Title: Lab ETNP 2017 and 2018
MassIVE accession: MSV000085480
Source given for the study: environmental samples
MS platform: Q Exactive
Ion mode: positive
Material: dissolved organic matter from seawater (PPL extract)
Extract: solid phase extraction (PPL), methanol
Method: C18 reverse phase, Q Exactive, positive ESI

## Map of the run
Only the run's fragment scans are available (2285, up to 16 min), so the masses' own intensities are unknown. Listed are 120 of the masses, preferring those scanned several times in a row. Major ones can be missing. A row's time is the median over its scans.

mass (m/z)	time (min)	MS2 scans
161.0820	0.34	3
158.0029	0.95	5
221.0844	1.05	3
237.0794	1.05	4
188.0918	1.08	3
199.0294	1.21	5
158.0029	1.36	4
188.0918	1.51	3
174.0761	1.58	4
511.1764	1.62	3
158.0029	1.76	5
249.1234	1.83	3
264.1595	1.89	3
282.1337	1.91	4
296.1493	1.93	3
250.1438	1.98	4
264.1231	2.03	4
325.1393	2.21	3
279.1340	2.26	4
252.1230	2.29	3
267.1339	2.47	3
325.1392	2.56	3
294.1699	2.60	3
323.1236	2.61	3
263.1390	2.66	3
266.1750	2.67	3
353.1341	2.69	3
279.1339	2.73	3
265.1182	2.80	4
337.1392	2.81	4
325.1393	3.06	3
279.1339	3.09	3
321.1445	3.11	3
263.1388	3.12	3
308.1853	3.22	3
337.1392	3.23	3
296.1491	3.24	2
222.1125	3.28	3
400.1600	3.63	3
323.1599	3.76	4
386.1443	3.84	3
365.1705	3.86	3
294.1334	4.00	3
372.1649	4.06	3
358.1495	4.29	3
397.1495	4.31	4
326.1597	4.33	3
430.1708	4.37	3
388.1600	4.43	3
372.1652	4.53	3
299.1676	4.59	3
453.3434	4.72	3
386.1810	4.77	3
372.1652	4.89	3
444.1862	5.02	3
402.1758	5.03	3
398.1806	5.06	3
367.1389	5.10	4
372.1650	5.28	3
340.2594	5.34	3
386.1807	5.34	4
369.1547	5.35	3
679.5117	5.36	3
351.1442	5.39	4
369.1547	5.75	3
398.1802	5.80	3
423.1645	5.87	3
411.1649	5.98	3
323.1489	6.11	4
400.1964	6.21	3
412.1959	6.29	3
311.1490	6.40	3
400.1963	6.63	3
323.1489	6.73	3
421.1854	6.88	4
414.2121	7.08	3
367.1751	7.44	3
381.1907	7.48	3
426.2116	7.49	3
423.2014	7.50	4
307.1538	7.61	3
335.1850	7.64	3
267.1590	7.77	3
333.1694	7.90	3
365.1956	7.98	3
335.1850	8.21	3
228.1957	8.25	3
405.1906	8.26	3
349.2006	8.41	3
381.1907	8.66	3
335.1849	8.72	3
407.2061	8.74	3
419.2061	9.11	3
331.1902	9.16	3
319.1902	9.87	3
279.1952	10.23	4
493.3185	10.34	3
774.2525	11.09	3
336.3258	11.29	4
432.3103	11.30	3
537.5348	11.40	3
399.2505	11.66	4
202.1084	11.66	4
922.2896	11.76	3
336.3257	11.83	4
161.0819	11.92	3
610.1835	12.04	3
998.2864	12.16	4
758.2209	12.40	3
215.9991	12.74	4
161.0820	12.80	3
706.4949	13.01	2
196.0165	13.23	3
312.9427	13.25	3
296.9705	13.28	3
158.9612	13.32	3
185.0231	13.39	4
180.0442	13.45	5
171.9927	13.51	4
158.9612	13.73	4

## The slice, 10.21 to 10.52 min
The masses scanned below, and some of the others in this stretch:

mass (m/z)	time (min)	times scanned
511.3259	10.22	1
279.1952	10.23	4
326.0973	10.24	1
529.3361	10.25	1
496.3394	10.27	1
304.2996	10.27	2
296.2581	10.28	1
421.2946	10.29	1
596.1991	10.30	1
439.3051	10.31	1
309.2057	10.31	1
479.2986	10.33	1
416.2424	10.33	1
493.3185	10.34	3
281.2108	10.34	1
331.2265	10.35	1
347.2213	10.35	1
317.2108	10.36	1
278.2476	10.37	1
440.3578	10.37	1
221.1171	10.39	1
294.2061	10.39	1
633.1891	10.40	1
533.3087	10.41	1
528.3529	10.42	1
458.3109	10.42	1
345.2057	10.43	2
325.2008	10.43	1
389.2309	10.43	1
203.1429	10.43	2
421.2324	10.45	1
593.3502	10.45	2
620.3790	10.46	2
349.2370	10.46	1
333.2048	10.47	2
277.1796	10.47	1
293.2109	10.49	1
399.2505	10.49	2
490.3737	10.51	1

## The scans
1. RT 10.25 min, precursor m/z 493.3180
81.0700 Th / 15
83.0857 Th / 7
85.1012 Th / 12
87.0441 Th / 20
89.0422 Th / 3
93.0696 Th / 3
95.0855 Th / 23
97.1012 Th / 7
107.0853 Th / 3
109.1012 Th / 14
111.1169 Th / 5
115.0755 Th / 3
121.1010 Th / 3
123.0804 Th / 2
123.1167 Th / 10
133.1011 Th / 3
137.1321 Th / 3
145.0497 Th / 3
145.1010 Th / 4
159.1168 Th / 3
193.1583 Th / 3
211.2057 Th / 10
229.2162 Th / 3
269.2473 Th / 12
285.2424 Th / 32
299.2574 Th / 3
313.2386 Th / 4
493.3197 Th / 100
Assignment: Small ions: 159.1168 C12H15+, 145.1010 C11H13+, 145.0497 C6H9O4+, 137.1321 C10H17+, 133.1011 C10H13+, 123.1167 C9H15+, 123.0804 C8H11O+, 121.1010 C9H13+, 115.0755 C6H11O2+, 111.1169 C8H15+, 109.1012 C8H13+, 107.0853 C8H11+, 97.1012 C7H13+, 95.0855 C7H11+, 93.0696 C7H9+, 87.0441 C4H7O2+, 85.1012 C6H13+, 83.0857 C6H11+, 81.0700 C6H9+. No confident formula. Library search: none.

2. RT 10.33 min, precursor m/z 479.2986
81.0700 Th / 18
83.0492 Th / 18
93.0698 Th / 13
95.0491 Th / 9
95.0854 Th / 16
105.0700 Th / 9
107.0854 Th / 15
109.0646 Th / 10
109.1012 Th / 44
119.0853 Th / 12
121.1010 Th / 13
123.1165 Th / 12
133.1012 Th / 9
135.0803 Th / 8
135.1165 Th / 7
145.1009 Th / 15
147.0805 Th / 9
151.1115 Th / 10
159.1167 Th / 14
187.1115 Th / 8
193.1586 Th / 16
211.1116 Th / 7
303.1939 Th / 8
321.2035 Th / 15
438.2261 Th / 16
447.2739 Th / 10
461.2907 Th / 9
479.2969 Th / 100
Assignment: Losses from the precursor: CH4O to 447.2739. Candidate ion formulas, none certain: C27H43O7+, score 0.58. Under C27H43O7+: peaks explained: 461.2907 C27H41O6+, 447.2739 C26H39O6+, 211.1116 C15H15O+, 193.1586 C13H21O+, 187.1115 C13H15O+, 159.1167 C12H15+, 151.1115 C10H15O+, 147.0805 C10H11O+, 145.1009 C11H13+, 135.1165 C10H15+, 135.0803 C9H11O+, 133.1012 C10H13+, 123.1165 C9H15+, 121.1010 C9H13+, 119.0853 C9H11+, 109.1012 C8H13+, 109.0646 C7H9O+, 107.0854 C8H11+, 105.0700 C8H9+, 95.0854 C7H11+, 95.0491 C6H7O+, 93.0698 C7H9+, 83.0492 C5H7O+, 81.0700 C6H9+. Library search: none. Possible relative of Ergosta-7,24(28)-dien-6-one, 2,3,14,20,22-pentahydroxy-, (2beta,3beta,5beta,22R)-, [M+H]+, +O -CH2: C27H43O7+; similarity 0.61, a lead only.

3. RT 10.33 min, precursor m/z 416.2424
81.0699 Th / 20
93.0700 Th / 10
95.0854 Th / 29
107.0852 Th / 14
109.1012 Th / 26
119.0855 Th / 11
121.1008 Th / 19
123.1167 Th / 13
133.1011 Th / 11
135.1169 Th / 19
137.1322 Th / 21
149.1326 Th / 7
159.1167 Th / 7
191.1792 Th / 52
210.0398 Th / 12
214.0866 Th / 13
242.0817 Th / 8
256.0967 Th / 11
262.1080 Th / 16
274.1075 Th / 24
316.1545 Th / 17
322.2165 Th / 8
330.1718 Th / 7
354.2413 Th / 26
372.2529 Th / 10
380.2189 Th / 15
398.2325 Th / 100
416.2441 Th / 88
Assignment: Composition C24H34NO5+; not identified further. Confidence 0.99.
Assigned peaks:
416.2441: C24H34NO5+ precursor
398.2325: C24H32NO4+ (loss of H2O)
372.2529: C23H34NO3+ (loss of CO2)
322.2165: C22H28NO+ (loss of C2H6O4)
316.1545: C18H22NO4+
274.1075: C15H16NO4+
262.1080: C14H16NO4+
256.0967: C15H14NO3+
242.0817: C14H12NO3+
214.0866: C13H12NO2+
210.0398: C9H8NO5+
191.1792: C14H23+
159.1167: C12H15+
149.1326: C11H17+
137.1322: C10H17+
135.1169: C10H15+
133.1011: C10H13+
123.1167: C9H15+
121.1008: C9H13+
119.0855: C9H11+
109.1012: C8H13+
107.0852: C8H11+
95.0854: C7H11+
93.0700: C7H9+
81.0699: C6H9+

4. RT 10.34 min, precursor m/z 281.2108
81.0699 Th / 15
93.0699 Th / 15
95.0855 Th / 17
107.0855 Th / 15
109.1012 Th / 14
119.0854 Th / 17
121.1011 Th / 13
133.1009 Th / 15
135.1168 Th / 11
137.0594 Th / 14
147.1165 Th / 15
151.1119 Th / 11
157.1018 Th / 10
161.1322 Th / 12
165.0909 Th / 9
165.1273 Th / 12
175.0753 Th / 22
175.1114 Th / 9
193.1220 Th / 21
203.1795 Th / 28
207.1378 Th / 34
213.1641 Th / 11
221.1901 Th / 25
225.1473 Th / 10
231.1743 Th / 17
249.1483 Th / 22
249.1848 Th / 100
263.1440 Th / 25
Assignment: Composition C17H29O3+; not identified further. Confidence 1.00.
Assigned peaks:
249.1848: C16H25O2+ (loss of CH4O)
231.1743: C16H23O+
221.1901: C15H25O+ (loss of C2H4O2)
213.1641: C16H21+
207.1378: C13H19O2+ (loss of C4H10O)
203.1795: C15H23+ (loss of C2H6O3)
193.1220: C12H17O2+ (loss of C5H12O)
165.1273: C11H17O+
165.0909: C10H13O2+
161.1322: C12H17+
151.1119: C10H15O+
147.1165: C11H15+
137.0594: C8H9O2+
135.1168: C10H15+
133.1009: C10H13+
121.1011: C9H13+
119.0854: C9H11+
109.1012: C8H13+
107.0855: C8H11+
95.0855: C7H11+
93.0699: C7H9+
81.0699: C6H9+

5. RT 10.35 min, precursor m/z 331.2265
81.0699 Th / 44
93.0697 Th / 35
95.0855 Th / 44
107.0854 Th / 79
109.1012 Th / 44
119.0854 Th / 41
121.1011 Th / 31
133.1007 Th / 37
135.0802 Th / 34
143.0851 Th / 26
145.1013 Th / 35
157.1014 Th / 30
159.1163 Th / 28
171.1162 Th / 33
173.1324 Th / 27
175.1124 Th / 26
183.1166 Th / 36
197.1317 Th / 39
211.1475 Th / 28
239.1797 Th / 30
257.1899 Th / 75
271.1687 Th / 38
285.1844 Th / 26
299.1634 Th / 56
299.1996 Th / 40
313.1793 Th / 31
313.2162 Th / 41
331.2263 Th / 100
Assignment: Composition C21H31O3+; not identified further. Confidence 1.00.
Assigned peaks:
331.2263: C21H31O3+ precursor
313.2162: C21H29O2+ (loss of H2O)
299.1996: C20H27O2+ (loss of CH4O)
285.1844: C19H25O2+ (loss of C2H6O)
271.1687: C18H23O2+ (loss of C3H8O)
257.1899: C18H25O+ (loss of C3H6O2)
239.1797: C18H23+ (loss of C3H8O3)
211.1475: C16H19+
197.1317: C15H17+
183.1166: C14H15+
175.1124: C12H15O+
173.1324: C13H17+
171.1162: C13H15+
159.1163: C12H15+
157.1014: C12H13+
145.1013: C11H13+
143.0851: C11H11+
135.0802: C9H11O+
133.1007: C10H13+
121.1011: C9H13+
119.0854: C9H11+
109.1012: C8H13+
107.0854: C8H11+
95.0855: C7H11+
93.0697: C7H9+
81.0699: C6H9+

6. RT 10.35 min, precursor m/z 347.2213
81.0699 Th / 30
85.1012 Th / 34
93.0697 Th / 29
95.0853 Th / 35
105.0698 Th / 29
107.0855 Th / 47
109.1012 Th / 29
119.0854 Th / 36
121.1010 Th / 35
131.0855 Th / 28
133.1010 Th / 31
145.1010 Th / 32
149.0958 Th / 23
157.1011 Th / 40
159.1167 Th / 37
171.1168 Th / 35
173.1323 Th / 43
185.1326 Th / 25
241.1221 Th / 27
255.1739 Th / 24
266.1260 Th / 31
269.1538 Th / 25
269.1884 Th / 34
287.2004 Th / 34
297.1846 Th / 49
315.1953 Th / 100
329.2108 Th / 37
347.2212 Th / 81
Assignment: Composition C21H31O4+; not identified further. Confidence 1.00.
Assigned peaks:
347.2212: C21H31O4+ precursor
329.2108: C21H29O3+ (loss of H2O)
315.1953: C20H27O3+ (loss of CH4O)
297.1846: C20H25O2+
287.2004: C19H27O2+ (loss of C2H4O2)
269.1538: C18H21O2+
255.1739: C18H23O+ (loss of C3H8O3)
185.1326: C14H17+
173.1323: C13H17+
171.1168: C13H15+
159.1167: C12H15+
157.1011: C12H13+
149.0958: C10H13O+
145.1010: C11H13+
133.1010: C10H13+
131.0855: C10H11+
121.1010: C9H13+
119.0854: C9H11+
109.1012: C8H13+
107.0855: C8H11+
105.0698: C8H9+
95.0853: C7H11+
93.0697: C7H9+
85.1012: C6H13+
81.0699: C6H9+

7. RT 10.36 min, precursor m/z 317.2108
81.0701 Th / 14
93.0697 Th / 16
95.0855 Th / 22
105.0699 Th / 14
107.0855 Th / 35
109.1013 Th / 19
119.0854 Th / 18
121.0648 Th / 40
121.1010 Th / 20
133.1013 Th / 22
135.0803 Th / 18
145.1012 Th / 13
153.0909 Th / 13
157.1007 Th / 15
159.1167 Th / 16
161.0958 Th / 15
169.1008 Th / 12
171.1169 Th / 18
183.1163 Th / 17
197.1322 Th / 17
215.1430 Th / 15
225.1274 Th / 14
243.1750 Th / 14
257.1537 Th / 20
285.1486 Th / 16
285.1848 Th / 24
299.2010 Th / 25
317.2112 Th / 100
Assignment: Composition C20H29O3+; not identified further. Confidence 1.00.
Structure candidates, most likely first:
Cafestol, CC12CCc3occc3C1CCC13CC(CCC12)C(O)(CO)C3 as [M+H]+ 0.16
COC12CC(O)C(CC3C4=C(C(C)C)C(=O)CC4(C)CCC31C)O2 as [M+H-H2O]+ 0.04
other 0.80
Assigned peaks:
317.2112: C20H29O3+ precursor
299.2010: C20H27O2+ (loss of H2O)
285.1848: C19H25O2+ (loss of CH4O)
257.1537: C17H21O2+ (loss of C3H8O)
243.1750: C17H23O+ (loss of C3H6O2)
215.1430: C15H19O+
197.1322: C15H17+
183.1163: C14H15+
171.1169: C13H15+
169.1008: C13H13+
161.0958: C11H13O+
159.1167: C12H15+
157.1007: C12H13+
153.0909: C9H13O2+
145.1012: C11H13+
135.0803: C9H11O+
133.1013: C10H13+
121.1010: C9H13+
121.0648: C8H9O+
119.0854: C9H11+
109.1013: C8H13+
107.0855: C8H11+
105.0699: C8H9+
95.0855: C7H11+
93.0697: C7H9+
81.0701: C6H9+

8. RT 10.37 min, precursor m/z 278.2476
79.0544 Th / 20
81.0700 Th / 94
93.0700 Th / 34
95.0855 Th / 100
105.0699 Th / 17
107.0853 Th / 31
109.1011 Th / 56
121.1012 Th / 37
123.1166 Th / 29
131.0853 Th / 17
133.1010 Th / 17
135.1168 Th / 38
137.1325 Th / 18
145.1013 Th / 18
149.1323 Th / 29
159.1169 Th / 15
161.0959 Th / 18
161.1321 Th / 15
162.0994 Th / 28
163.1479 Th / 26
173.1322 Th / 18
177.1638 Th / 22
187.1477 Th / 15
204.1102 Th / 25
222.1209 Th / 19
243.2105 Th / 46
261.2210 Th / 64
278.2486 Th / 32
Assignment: Probably FA 18:3 amide, C18H31NO, as [M+H]+. Confidence 0.75.
Assigned peaks:
278.2486: C18H32NO+ precursor
261.2210: C18H29O+ (loss of NH3)
243.2105: C18H27+ (loss of H2O + NH3)
177.1638: C13H21+
163.1479: C12H19+
161.1321: C12H17+
149.1323: C11H17+
145.1013: C11H13+
137.1325: C10H17+
135.1168: C10H15+
133.1010: C10H13+
131.0853: C10H11+
123.1166: C9H15+
121.1012: C9H13+
109.1011: C8H13+
107.0853: C8H11+
105.0699: C8H9+
95.0855: C7H11+
93.0700: C7H9+
81.0700: C6H9+
79.0544: C6H7+

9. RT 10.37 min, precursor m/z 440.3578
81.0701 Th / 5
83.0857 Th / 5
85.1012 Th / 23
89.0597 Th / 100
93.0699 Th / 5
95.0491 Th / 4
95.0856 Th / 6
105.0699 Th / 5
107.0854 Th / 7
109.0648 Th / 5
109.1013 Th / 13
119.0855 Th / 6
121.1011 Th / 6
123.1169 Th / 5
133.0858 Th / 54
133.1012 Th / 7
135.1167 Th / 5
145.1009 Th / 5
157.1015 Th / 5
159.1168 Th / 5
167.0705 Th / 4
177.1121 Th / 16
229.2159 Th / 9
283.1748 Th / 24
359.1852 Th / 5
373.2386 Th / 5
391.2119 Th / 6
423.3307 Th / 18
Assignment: Likely formula C22H46O7 ([M+NH4]+, ion C22H50NO7+). Confidence 0.97.
Structure candidates for C22H46O7 [M+NH4]+, most likely first:
CCCCCCCCCCOCCOCCOCCOCCOCCOCCO 0.44
CC(C)CCCCCCCOCCOCCOCCOCCOCCOCCO 0.05
other 0.51
Assigned peaks:
423.3307: C22H47O7+ (loss of NH3)
283.1748: C12H27O7+
229.2159: C14H29O2+
177.1121: C8H17O4+
167.0705: C9H11O3+
159.1168: C12H15+
157.1015: C12H13+
145.1009: C11H13+
135.1167: C10H15+
133.1012: C10H13+
133.0858: C6H13O3+
123.1169: C9H15+
121.1011: C9H13+
119.0855: C9H11+
109.1013: C8H13+
109.0648: C7H9O+
107.0854: C8H11+
105.0699: C8H9+
95.0856: C7H11+
95.0491: C6H7O+
93.0699: C7H9+
89.0597: C4H9O2+
85.1012: C6H13+
83.0857: C6H11+
81.0701: C6H9+

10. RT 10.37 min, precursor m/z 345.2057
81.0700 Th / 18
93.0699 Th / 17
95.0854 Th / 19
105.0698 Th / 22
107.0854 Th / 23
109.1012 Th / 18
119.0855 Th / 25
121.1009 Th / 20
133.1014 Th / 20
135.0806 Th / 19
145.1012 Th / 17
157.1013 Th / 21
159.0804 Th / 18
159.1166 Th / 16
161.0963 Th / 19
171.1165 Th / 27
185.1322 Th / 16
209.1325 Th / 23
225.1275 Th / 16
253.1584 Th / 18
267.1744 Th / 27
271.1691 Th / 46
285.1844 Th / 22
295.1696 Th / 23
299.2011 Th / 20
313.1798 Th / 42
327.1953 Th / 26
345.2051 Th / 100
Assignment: Composition C21H29O4+; not identified further. Confidence 1.00.
Assigned peaks:
345.2051: C21H29O4+ precursor
327.1953: C21H27O3+ (loss of H2O)
313.1798: C20H25O3+ (loss of CH4O)
299.2011: C20H27O2+ (loss of CH2O2)
295.1696: C20H23O2+
285.1844: C19H25O2+ (loss of C2H4O2)
271.1691: C18H23O2+ (loss of C3H6O2)
267.1744: C19H23O+ (loss of C2H6O3)
253.1584: C18H21O+ (loss of C3H8O3)
225.1275: C16H17O+
209.1325: C16H17+
185.1322: C14H17+
171.1165: C13H15+
161.0963: C11H13O+
159.1166: C12H15+
159.0804: C11H11O+
157.1013: C12H13+
145.1012: C11H13+
135.0806: C9H11O+
133.1014: C10H13+
121.1009: C9H13+
119.0855: C9H11+
109.1012: C8H13+
107.0854: C8H11+
105.0698: C8H9+
95.0854: C7H11+
93.0699: C7H9+
81.0700: C6H9+

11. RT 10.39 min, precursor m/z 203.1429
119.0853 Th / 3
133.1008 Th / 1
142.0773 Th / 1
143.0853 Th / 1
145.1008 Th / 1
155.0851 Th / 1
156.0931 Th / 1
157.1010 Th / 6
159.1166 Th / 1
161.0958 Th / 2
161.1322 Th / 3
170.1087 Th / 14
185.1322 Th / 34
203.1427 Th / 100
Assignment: Composition C14H19O+; not identified further. Confidence 1.00.
Assigned peaks:
203.1427: C14H19O+ precursor
185.1322: C14H17+ (loss of H2O)
170.1087: C13H14+•
161.1322: C12H17+ (loss of C2H2O)
161.0958: C11H13O+ (loss of C3H6)
157.1010: C12H13+ (loss of C2H6O)
119.0853: C9H11+ (loss of C5H8O)

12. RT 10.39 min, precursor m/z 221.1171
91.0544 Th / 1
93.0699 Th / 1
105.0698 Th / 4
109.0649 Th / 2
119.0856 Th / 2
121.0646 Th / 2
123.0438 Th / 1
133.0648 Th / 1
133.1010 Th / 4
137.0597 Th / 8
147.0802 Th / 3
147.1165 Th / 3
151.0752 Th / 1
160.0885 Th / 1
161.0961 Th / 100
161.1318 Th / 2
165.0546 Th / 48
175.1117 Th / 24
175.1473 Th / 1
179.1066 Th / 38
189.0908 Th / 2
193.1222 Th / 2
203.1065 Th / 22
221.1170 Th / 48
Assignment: Composition C13H17O3+; not identified further. Confidence 1.00.
Assigned peaks:
221.1170: C13H17O3+ precursor
203.1065: C13H15O2+ (loss of H2O)
179.1066: C11H15O2+ (loss of C2H2O)
175.1117: C12H15O+ (loss of CH2O2)
165.0546: C9H9O3+ (loss of C4H8)
161.0961: C11H13O+ (loss of C2H4O2)
137.0597: C8H9O2+ (loss of C5H8O)
133.1010: C10H13+ (loss of C3H4O3)

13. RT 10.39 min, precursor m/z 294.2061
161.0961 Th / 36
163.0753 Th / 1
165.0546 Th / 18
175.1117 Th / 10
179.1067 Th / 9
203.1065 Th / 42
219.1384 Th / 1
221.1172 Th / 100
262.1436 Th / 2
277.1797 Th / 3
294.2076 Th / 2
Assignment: Composition C17H28NO3+; not identified further. Confidence 1.00.
Assigned peaks:
294.2076: C17H28NO3+ precursor
221.1172: C13H17O3+ (loss of C4H11N)
179.1067: C11H15O2+
175.1117: C12H15O+
165.0546: C9H9O3+
161.0961: C11H13O+

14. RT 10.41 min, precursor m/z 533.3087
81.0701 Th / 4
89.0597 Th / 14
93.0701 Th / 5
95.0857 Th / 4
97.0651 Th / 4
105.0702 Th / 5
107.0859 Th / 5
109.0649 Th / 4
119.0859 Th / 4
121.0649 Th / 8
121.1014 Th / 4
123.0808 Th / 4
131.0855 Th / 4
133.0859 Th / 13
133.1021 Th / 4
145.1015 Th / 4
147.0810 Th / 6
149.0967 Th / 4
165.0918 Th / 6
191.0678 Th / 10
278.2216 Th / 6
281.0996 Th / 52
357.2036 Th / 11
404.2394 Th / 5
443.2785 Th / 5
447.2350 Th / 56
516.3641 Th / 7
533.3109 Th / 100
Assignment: Small ions: 145.1015 C11H13+, 133.0859 C6H13O3+, 131.0855 C10H11+, 123.0808 C8H11O+, 121.1014 C9H13+, 121.0649 C8H9O+, 119.0859 C9H11+, 109.0649 C7H9O+, 107.0859 C8H11+, 105.0702 C8H9+, 97.0651 C6H9O+, 95.0857 C7H11+, 93.0701 C7H9+, 89.0597 C4H9O2+, 81.0701 C6H9+. Commonly read as 133.0859 (polyethylene glycol unit), 89.0597 (polyethylene glycol unit), though other structures fit. Candidate ion formulas, none certain: C28H46NaO8+, score 0.09. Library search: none.

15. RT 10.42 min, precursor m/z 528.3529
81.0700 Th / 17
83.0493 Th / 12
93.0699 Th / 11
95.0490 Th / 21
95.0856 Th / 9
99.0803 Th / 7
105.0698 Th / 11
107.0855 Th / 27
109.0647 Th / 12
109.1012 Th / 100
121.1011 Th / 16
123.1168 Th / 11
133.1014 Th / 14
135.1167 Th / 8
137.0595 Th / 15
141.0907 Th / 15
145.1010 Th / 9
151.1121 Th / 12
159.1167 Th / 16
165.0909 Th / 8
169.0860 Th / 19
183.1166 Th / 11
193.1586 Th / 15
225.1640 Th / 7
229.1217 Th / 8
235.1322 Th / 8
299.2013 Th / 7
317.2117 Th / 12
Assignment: Best ion formula, uncertain: C28H50NO8+. Confidence 0.57.
Assigned peaks:
235.1322: C14H19O3+
229.1217: C15H17O2+
225.1640: C17H21+
193.1586: C13H21O+
183.1166: C14H15+
169.0860: C9H13O3+
165.0909: C10H13O2+
159.1167: C12H15+
151.1121: C10H15O+
145.1010: C11H13+
141.0907: C8H13O2+
137.0595: C8H9O2+
135.1167: C10H15+
133.1014: C10H13+
123.1168: C9H15+
121.1011: C9H13+
109.1012: C8H13+
109.0647: C7H9O+
107.0855: C8H11+
105.0698: C8H9+
99.0803: C6H11O+
95.0856: C7H11+
95.0490: C6H7O+
93.0699: C7H9+
83.0493: C5H7O+
81.0700: C6H9+

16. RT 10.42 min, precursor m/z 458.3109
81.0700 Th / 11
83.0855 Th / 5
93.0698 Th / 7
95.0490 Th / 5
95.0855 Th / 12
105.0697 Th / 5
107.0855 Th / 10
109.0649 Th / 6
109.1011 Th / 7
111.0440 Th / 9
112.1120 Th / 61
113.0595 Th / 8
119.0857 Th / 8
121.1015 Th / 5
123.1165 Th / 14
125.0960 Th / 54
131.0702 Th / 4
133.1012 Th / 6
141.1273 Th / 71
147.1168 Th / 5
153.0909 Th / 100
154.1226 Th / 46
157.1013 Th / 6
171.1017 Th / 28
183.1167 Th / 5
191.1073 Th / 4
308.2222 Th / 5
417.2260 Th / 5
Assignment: Best ion formula, uncertain: C24H44NO7+. Confidence 0.84.
Assigned peaks:
308.2222: C18H30NO3+
191.1073: C12H15O2+
183.1167: C14H15+
171.1017: C9H15O3+
157.1013: C12H13+
154.1226: C9H16NO+
153.0909: C9H13O2+
147.1168: C11H15+
141.1273: C9H17O+
133.1012: C10H13+
131.0702: C6H11O3+
125.0960: C8H13O+
123.1165: C9H15+
121.1015: C9H13+
119.0857: C9H11+
113.0595: C6H9O2+
111.0440: C6H7O2+
109.1011: C8H13+
109.0649: C7H9O+
107.0855: C8H11+
105.0697: C8H9+
95.0855: C7H11+
95.0490: C6H7O+
93.0698: C7H9+
83.0855: C6H11+
81.0700: C6H9+

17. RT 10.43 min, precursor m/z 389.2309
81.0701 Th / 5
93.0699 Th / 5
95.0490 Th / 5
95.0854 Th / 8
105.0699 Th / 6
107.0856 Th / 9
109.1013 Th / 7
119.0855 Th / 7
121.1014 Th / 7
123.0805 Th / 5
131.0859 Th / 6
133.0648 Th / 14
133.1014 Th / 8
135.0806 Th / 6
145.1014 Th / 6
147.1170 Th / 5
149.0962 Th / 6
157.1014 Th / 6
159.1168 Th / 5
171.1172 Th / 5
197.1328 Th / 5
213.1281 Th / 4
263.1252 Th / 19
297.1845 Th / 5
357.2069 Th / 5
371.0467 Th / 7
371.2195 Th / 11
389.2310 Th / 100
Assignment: Composition C23H33O5+; not identified further. A better scan would help confirm this. Confidence 0.95.
Assigned peaks:
389.2310: C23H33O5+ precursor
357.2069: C22H29O4+ (loss of CH4O)
297.1845: C20H25O2+ (loss of C3H8O3)
213.1281: C15H17O+
197.1328: C15H17+
171.1172: C13H15+
159.1168: C12H15+
157.1014: C12H13+
149.0962: C10H13O+
147.1170: C11H15+
145.1014: C11H13+
135.0806: C9H11O+
133.1014: C10H13+
133.0648: C9H9O+
131.0859: C10H11+
123.0805: C8H11O+
121.1014: C9H13+
119.0855: C9H11+
109.1013: C8H13+
107.0856: C8H11+
105.0699: C8H9+
95.0854: C7H11+
95.0490: C6H7O+
93.0699: C7H9+
81.0701: C6H9+

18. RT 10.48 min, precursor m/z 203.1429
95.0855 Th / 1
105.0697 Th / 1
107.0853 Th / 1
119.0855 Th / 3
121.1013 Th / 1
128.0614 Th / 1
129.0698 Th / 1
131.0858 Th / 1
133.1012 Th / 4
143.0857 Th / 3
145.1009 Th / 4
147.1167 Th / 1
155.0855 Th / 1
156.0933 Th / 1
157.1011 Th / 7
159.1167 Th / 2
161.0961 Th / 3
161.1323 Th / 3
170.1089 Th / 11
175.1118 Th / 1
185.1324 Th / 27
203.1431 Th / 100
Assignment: Composition C14H19O+; not identified further. Confidence 1.00.
Assigned peaks:
203.1431: C14H19O+ precursor
185.1324: C14H17+ (loss of H2O)
175.1118: C12H15O+ (loss of C2H4)
170.1089: C13H14+•
161.1323: C12H17+ (loss of C2H2O)
161.0961: C11H13O+ (loss of C3H6)
159.1167: C12H15+ (loss of C2H4O)
157.1011: C12H13+ (loss of C2H6O)
147.1167: C11H15+ (loss of C3H4O)
145.1009: C11H13+ (loss of C3H6O)
143.0857: C11H11+ (loss of C3H8O)
133.1012: C10H13+ (loss of C4H6O)
119.0855: C9H11+ (loss of C5H8O)
105.0697: C8H9+ (loss of C6H10O)

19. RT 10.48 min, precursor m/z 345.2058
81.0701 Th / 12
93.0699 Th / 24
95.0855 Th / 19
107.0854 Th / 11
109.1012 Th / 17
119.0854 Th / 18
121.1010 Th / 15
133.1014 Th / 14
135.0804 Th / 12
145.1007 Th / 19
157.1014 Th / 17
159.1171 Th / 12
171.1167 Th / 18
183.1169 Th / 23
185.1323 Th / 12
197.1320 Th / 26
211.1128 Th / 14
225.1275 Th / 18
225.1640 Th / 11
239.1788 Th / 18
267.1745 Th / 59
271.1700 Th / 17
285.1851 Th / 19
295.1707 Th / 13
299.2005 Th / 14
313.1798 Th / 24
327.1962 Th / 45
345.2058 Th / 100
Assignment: Composition C21H29O4+; not identified further. Confidence 1.00.
Assigned peaks:
345.2058: C21H29O4+ precursor
327.1962: C21H27O3+ (loss of H2O)
313.1798: C20H25O3+ (loss of CH4O)
299.2005: C20H27O2+ (loss of CH2O2)
285.1851: C19H25O2+ (loss of C2H4O2)
271.1700: C18H23O2+ (loss of C3H6O2)
267.1745: C19H23O+ (loss of C2H6O3)
239.1788: C18H23+
225.1640: C17H21+
225.1275: C16H17O+
197.1320: C15H17+
185.1323: C14H17+
183.1169: C14H15+
171.1167: C13H15+
159.1171: C12H15+
157.1014: C12H13+
145.1007: C11H13+
135.0804: C9H11O+
133.1014: C10H13+
121.1010: C9H13+
119.0854: C9H11+
109.1012: C8H13+
107.0854: C8H11+
95.0855: C7H11+
93.0699: C7H9+
81.0701: C6H9+

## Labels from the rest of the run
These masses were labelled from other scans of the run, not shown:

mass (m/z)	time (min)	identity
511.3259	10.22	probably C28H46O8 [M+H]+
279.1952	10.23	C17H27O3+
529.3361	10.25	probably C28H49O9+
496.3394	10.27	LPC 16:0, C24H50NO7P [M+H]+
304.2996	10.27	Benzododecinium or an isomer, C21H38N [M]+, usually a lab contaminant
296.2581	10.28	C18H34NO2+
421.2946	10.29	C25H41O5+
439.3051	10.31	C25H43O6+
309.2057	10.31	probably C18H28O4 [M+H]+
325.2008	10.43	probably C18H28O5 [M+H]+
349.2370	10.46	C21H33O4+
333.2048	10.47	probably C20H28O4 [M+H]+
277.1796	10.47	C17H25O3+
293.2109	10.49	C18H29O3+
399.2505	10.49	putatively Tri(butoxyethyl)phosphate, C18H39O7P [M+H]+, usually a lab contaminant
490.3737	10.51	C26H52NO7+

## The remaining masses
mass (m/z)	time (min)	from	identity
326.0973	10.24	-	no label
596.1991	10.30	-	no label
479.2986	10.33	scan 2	no label
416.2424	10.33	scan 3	C24H34NO5+
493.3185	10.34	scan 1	no label
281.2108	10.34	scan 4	C17H29O3+
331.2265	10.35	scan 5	C21H31O3+
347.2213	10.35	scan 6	C21H31O4+
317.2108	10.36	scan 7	C20H29O3+
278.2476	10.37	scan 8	likely FA 18:3 amide, C18H31NO [M+H]+
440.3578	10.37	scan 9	probably C22H46O7 [M+NH4]+
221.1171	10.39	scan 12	C13H17O3+
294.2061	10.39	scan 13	C17H28NO3+
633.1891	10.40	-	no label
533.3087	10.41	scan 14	no label
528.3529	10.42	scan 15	tentatively C28H50NO8+
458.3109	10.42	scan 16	tentatively C24H44NO7+
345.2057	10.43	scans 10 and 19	C21H29O4+
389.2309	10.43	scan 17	probably C23H33O5+
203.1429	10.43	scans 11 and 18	C14H19O+
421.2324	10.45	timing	probably [M+Na]+ of the molecule that gives 399.2505 (putatively Tri(butoxyethyl)phosphate), usually a lab contaminant
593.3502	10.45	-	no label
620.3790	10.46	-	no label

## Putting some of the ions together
- At 10.49 min, 2 masses probably come from one molecule, putatively Tri(butoxyethyl)phosphate (C18H39O7P), usually a lab contaminant: 399.2505 [M+H]+ and 421.2324 [M+Na]+.